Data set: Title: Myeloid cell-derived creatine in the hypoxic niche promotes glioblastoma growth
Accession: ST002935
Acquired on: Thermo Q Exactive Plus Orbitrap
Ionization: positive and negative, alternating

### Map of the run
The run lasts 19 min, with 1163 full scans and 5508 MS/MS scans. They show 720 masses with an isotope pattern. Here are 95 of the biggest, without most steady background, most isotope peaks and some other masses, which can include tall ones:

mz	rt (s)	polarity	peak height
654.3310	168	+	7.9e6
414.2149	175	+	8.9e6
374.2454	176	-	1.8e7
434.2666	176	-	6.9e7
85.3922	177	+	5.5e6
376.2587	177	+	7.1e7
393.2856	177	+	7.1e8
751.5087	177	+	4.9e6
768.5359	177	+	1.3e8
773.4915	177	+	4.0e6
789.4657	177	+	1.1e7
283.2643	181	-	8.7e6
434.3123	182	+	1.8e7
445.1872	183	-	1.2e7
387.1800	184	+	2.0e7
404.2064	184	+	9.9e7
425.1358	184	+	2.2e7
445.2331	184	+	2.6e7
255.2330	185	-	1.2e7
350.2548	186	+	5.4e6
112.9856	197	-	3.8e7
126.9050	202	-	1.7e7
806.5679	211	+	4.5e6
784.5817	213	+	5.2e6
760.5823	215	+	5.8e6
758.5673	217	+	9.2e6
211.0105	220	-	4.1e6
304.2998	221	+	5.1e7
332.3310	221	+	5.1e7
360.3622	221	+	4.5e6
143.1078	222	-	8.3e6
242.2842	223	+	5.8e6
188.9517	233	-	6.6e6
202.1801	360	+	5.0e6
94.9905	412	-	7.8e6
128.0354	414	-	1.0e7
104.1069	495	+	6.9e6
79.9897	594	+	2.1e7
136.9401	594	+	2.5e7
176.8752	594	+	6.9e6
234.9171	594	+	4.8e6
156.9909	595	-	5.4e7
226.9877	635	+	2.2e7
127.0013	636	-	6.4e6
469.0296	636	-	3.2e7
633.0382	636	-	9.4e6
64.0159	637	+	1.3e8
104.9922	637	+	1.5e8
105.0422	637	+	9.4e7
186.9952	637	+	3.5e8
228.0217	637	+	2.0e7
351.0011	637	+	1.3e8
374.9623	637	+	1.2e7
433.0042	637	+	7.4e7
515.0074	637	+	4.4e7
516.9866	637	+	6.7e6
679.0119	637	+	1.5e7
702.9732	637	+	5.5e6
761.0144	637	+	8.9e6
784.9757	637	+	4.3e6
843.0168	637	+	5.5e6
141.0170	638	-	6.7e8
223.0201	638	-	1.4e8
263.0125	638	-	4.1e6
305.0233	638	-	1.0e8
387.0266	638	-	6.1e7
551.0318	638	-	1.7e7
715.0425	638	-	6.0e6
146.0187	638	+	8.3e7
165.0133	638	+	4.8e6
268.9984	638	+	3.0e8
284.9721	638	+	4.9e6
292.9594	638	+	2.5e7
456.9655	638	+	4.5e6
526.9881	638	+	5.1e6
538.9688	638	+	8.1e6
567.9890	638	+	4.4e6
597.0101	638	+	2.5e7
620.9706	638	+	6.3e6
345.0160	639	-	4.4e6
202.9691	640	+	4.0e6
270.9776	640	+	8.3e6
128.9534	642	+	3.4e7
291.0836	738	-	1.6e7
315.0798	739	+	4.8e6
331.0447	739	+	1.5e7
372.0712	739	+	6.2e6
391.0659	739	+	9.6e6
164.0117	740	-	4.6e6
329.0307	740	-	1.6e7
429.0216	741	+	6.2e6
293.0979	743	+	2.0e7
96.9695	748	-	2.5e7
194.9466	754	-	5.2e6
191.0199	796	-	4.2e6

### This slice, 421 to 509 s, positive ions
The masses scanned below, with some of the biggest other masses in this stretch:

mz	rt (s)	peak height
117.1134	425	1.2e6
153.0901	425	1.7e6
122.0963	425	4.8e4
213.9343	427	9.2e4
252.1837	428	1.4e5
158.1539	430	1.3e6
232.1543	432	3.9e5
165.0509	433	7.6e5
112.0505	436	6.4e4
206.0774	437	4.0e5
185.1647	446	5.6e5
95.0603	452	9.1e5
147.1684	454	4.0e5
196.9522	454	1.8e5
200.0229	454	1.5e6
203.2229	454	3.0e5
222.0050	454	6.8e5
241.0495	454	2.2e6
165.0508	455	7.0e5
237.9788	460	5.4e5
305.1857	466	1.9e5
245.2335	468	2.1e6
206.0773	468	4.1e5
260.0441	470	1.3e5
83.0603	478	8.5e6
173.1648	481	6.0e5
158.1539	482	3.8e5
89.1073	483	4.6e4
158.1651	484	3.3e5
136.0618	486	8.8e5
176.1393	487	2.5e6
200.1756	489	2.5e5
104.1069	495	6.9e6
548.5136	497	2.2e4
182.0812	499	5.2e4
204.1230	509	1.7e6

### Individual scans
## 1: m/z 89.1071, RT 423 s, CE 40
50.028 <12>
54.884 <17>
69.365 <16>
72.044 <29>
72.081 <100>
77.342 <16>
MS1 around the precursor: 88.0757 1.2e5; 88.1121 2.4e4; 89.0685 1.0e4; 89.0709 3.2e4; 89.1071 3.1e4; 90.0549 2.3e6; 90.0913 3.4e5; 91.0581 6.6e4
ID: C4H13N2+; most likely C4H12N2 as [M+H]+. No structure assigned. (p = 0.85) Likely class: Organonitrogen compounds. The spectrum may be mixed.
Candidates for C4H12N2 [M+H]+, with the chance of each:
Putrescine, NCCCCN 0.30
none of these 0.70
Peak formulas, by exact mass:
72.081: C4H10N+ (loss of NH3)

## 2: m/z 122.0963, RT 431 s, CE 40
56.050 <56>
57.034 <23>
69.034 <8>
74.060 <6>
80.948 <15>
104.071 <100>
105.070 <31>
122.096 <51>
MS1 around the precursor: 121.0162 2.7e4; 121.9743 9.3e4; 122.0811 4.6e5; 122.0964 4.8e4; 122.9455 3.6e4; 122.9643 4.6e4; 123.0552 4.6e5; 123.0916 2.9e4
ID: Ion formula C8H12N+; adduct and structure open. The spectrum may be mixed.

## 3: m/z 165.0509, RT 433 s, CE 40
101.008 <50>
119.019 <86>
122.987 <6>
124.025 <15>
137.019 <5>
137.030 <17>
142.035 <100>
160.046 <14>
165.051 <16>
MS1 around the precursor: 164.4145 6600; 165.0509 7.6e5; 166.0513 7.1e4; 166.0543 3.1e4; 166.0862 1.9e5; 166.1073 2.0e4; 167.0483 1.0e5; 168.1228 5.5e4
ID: Probably not a sample metabolite as such: magnesium adduct ion, MgC6H9N2O2+. (p = 0.76)

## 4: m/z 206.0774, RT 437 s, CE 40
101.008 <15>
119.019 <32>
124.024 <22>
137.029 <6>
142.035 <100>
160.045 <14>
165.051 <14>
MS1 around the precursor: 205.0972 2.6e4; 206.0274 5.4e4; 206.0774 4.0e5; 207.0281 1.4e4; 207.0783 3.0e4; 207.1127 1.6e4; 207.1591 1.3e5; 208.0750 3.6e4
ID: Probably not a sample metabolite as such: magnesium adduct ion, MgC8H12N3O2+. (p = 0.76)

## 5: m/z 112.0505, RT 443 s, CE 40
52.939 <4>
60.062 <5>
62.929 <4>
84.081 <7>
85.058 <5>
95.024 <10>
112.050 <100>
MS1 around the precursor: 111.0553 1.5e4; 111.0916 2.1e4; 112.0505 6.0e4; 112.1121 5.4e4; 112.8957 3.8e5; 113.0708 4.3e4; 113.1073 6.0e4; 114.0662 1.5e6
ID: C4H6N3O+; most likely C4H5N3O as [M+H]+. No structure assigned.

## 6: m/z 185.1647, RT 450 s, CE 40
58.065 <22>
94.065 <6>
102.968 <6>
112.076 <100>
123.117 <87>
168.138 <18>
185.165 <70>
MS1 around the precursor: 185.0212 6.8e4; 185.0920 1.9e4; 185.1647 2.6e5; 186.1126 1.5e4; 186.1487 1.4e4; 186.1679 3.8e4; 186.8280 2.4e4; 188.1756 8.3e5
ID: Ion formula C10H21N2O+; adduct and structure open. (p = 1.00).
Peak formulas, by exact mass:
58.065: C3H8N+
94.065: C6H8N+
112.076: C6H10NO+ (loss of C4H11N)
123.117: C9H15+ (loss of CH6N2O)
168.138: C10H18NO+ (loss of NH3)
185.165: precursor

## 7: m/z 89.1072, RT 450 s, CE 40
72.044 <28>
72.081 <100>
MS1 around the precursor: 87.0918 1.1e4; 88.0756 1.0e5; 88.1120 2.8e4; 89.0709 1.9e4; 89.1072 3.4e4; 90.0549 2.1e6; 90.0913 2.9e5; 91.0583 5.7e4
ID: Tentatively Putrescine, NCCCCN or a related isomer (C4H12N2, [M+H]+). (p = 0.62). Likely class: Organonitrogen compounds.
Candidates for C4H12N2 [M+H]+, with the chance of each:
Putrescine, NCCCCN 0.46
none of these 0.54
Peak formulas, by exact mass:
72.081: C4H10N+ (loss of NH3)

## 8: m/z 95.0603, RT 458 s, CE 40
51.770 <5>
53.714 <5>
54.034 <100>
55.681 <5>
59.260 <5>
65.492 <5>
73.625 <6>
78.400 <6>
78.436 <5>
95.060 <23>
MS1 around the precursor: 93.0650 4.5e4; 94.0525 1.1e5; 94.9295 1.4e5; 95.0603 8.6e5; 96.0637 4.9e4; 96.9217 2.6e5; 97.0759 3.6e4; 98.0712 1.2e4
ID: Ion formula C5H7N2+; adduct and structure open. A better scan would help confirm this. (p = 0.97).
Peak formulas, by exact mass:
54.034: C3H4N+ (loss of C2H3N)
95.060: precursor

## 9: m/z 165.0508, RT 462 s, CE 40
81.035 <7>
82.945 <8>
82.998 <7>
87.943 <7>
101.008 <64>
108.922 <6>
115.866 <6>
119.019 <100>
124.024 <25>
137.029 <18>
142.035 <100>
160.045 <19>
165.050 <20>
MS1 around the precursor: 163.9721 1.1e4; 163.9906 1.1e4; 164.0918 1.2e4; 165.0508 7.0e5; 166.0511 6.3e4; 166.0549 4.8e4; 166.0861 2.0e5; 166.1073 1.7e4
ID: Probably not a sample metabolite as such: magnesium adduct ion, MgC6H9N2O2+. (p = 0.94)

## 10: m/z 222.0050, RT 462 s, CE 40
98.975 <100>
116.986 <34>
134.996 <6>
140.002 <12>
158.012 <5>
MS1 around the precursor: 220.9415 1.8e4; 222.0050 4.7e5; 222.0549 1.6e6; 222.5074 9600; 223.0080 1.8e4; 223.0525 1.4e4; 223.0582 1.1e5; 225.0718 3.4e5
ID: Probably not a sample metabolite as such: calcium adduct ion, CaC5H10O7+. (p = 0.91) The spectrum may be mixed.

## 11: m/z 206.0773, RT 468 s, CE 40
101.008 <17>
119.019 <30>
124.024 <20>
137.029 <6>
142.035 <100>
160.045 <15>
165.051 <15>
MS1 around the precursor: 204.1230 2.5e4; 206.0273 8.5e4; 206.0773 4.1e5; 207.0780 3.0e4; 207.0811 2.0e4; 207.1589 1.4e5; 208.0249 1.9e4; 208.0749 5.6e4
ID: Probably not a sample metabolite as such: magnesium adduct ion, MgC8H12N3O2+. (p = 0.76)

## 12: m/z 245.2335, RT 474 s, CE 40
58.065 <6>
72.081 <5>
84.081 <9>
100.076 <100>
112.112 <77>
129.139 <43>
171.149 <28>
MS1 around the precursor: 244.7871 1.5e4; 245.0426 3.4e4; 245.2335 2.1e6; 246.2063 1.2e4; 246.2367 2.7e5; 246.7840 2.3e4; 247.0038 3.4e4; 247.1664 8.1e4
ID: Putatively N1-acetylspermine (C12H28N4O, [M+H]+): N(CCCNCCCCNCCCN)C(C)=O A positional isomer or stereoisomer could give the same spectrum. Class: Carboxylic acids and derivatives.
Peak formulas, by exact mass:
58.065: C3H8N+
84.081: C5H10N+
100.076: C5H10NO+
112.112: C7H14N+
129.139: C7H17N2+
171.149: C9H19N2O+ (loss of C3H10N2)

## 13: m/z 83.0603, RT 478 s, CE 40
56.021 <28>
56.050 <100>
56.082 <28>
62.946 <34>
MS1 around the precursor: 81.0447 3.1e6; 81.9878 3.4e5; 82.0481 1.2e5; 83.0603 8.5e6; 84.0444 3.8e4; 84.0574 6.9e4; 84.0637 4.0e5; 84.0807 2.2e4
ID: C4H7N2+; most likely C4H6N2 as [M+H]+. No structure assigned. (p = 0.80).
Candidates for C4H6N2 [M+H]+, with the chance of each:
Fomepizole, Cc1cn[nH]c1 0.37
1-Methylimidazole, Cn1ccnc1 0.07
4-methylimidazole, Cc1cnc[nH]1 0.03
none of these 0.53
Peak formulas, by exact mass:
56.050: C3H6N+ (loss of HCN)

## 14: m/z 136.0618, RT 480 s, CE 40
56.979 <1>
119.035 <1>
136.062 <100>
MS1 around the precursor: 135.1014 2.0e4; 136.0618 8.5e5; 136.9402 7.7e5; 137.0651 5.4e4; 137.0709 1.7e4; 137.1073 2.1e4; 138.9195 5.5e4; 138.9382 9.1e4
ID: Ion formula C5H6N5+; adduct and structure open. A better scan would help confirm this. (p = 0.98).
Peak formulas, by exact mass:
119.035: C5H3N4+ (loss of NH3)
136.062: precursor

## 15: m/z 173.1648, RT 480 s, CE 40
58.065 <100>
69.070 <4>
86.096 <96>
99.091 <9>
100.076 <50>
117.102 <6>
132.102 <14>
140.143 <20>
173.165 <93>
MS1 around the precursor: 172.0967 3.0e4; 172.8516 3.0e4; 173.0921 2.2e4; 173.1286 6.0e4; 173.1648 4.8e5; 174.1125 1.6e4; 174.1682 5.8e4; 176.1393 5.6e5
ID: C9H21N2O+; most likely C9H20N2O as [M+H]+. No structure assigned. (p = 0.78).
Candidates for C9H20N2O [M+H]+, with the chance of each:
N-(2,2,6,6-tetramethylpiperidin-4-yl)hydroxylamine, CC1(C)CC(NO)CC(C)(C)N1 0.19
1-hydroxy-2,2,6,6-tetramethylpiperidin-4-amine, CC1(C)CC(N)CC(C)(C)N1O 0.13
none of these 0.68
Peak formulas, by exact mass:
58.065: C3H8N+
69.070: C5H9+
86.096: C5H12N+ (loss of C4H9NO)
99.091: C5H11N2+ (loss of C4H10O)
100.076: C5H10NO+ (loss of C4H11N)
117.102: C5H13N2O+ (loss of C4H8)
173.165: precursor

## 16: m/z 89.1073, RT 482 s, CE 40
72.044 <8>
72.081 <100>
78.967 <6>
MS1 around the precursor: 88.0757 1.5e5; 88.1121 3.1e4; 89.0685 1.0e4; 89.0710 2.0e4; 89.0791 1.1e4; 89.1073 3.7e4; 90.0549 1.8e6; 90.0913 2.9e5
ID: Ion formula C4H13N2+; adduct and structure open. (p = 1.00). Likely class: Organonitrogen compounds. Possibly formed in the source.
Peak formulas, by exact mass:
72.081: C4H10N+ (loss of NH3)

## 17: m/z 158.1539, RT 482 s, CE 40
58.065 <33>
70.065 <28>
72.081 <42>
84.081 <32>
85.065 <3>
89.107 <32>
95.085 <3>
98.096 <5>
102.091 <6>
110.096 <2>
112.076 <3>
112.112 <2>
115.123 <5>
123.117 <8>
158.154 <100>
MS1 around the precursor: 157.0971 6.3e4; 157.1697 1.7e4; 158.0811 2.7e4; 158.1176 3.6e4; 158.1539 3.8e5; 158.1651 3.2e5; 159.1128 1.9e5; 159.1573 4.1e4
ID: C9H20NO+; most likely C9H19NO as [M+H]+. No structure assigned. (p = 0.74) The spectrum may be mixed.
Candidates for C9H19NO [M+H]+, with the chance of each:
2,2,6,6-Tetramethyl-4-piperidinol, CC1(C)CC(O)CC(C)(C)N1 0.44
none of these 0.56
Peak formulas, by exact mass:
58.065: C3H8N+
70.065: C4H8N+ (loss of C5H12O)
72.081: C4H10N+ (loss of C5H10O)
84.081: C5H10N+ (loss of C4H10O)
85.065: C5H9O+ (loss of C4H11N)
95.085: C7H11+
98.096: C6H12N+ (loss of C3H8O)
102.091: C5H12NO+ (loss of C4H8)
110.096: C7H12N+
112.112: C7H14N+ (loss of C2H6O)
123.117: C9H15+ (loss of H2O + NH3)
158.154: precursor

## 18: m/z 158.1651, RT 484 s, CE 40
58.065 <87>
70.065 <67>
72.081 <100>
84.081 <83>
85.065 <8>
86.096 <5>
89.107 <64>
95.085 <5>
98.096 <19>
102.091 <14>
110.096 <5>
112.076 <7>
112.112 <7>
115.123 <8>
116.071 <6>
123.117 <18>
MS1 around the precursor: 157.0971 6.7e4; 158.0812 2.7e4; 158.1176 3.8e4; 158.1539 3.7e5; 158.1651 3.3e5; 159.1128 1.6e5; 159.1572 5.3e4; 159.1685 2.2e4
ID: C8H20N3+; most likely C8H19N3 as [M+H]+. No structure assigned. (p = 0.94). Likely class: Organonitrogen compounds.
Candidates for C8H19N3 [M+H]+, with the chance of each:
NCC=CCNCCCCN (in silico) 0.15
CNCCCNCC=CCN (in silico) 0.03
none of these 0.82
Peak formulas, by exact mass:
58.065: C3H8N+
70.065: C4H8N+ (loss of C4H12N2)
72.081: C4H10N+ (loss of C4H10N2)
84.081: C5H10N+ (loss of C3H10N2)
86.096: C5H12N+ (loss of C3H8N2)
89.107: C4H13N2+ (loss of C4H7N)
98.096: C6H12N+ (loss of C2H8N2)
112.112: C7H14N+ (loss of CH6N2)
115.123: C6H15N2+ (loss of C2H5N)

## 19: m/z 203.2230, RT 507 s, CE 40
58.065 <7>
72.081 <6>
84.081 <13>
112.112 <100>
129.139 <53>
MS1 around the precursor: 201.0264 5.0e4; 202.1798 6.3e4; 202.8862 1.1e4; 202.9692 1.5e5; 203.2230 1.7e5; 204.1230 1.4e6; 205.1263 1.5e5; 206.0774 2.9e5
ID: Ion formula C10H27N4+; adduct and structure open. Some main peaks are unassigned, so the spectrum may be mixed.

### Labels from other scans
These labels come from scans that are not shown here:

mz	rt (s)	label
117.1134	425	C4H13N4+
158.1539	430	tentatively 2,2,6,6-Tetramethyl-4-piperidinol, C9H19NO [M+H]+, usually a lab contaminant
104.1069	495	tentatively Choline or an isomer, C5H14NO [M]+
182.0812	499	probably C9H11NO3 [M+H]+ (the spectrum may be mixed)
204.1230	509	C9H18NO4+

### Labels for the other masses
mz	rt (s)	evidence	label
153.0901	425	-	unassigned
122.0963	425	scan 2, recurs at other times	probably C8H12N+ (the spectrum may be mixed) (perhaps background, or a peak's tail)
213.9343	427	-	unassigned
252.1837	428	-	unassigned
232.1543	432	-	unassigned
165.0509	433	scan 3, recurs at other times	probably a magnesium adduct ion (perhaps background, or a peak's tail)
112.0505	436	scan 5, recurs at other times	probably C4H5N3O [M+H]+ (perhaps background, or a peak's tail)
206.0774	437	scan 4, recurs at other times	probably a magnesium adduct ion (perhaps background, or a peak's tail)
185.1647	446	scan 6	C10H21N2O+
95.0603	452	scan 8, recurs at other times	probably C5H7N2+ (perhaps background, or a peak's tail)
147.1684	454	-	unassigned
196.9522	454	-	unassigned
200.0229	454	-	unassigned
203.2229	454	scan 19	probably C10H27N4+ (the spectrum may be mixed)
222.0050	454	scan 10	probably a calcium adduct ion
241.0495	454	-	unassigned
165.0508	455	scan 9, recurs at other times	probably a magnesium adduct ion (perhaps background, or a peak's tail)
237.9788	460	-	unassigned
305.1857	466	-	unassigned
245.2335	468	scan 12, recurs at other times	putatively N1-acetylspermine, C12H28N4O [M+H]+ (perhaps background, or a peak's tail)
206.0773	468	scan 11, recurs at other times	probably a magnesium adduct ion (perhaps background, or a peak's tail)
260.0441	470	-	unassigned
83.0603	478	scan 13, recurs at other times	probably C4H6N2 [M+H]+ (perhaps background, or a peak's tail)
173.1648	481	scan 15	probably C9H20N2O [M+H]+
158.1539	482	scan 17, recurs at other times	probably C9H19NO [M+H]+ (the spectrum may be mixed) (perhaps background, or a peak's tail)
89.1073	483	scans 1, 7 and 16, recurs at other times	tentatively Putrescine or an isomer, C4H12N2 [M+H]+ (perhaps background, or a peak's tail)
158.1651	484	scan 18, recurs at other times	probably C8H19N3 [M+H]+ (perhaps background, or a peak's tail)
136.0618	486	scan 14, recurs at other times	probably C5H6N5+ (perhaps background, or a peak's tail)
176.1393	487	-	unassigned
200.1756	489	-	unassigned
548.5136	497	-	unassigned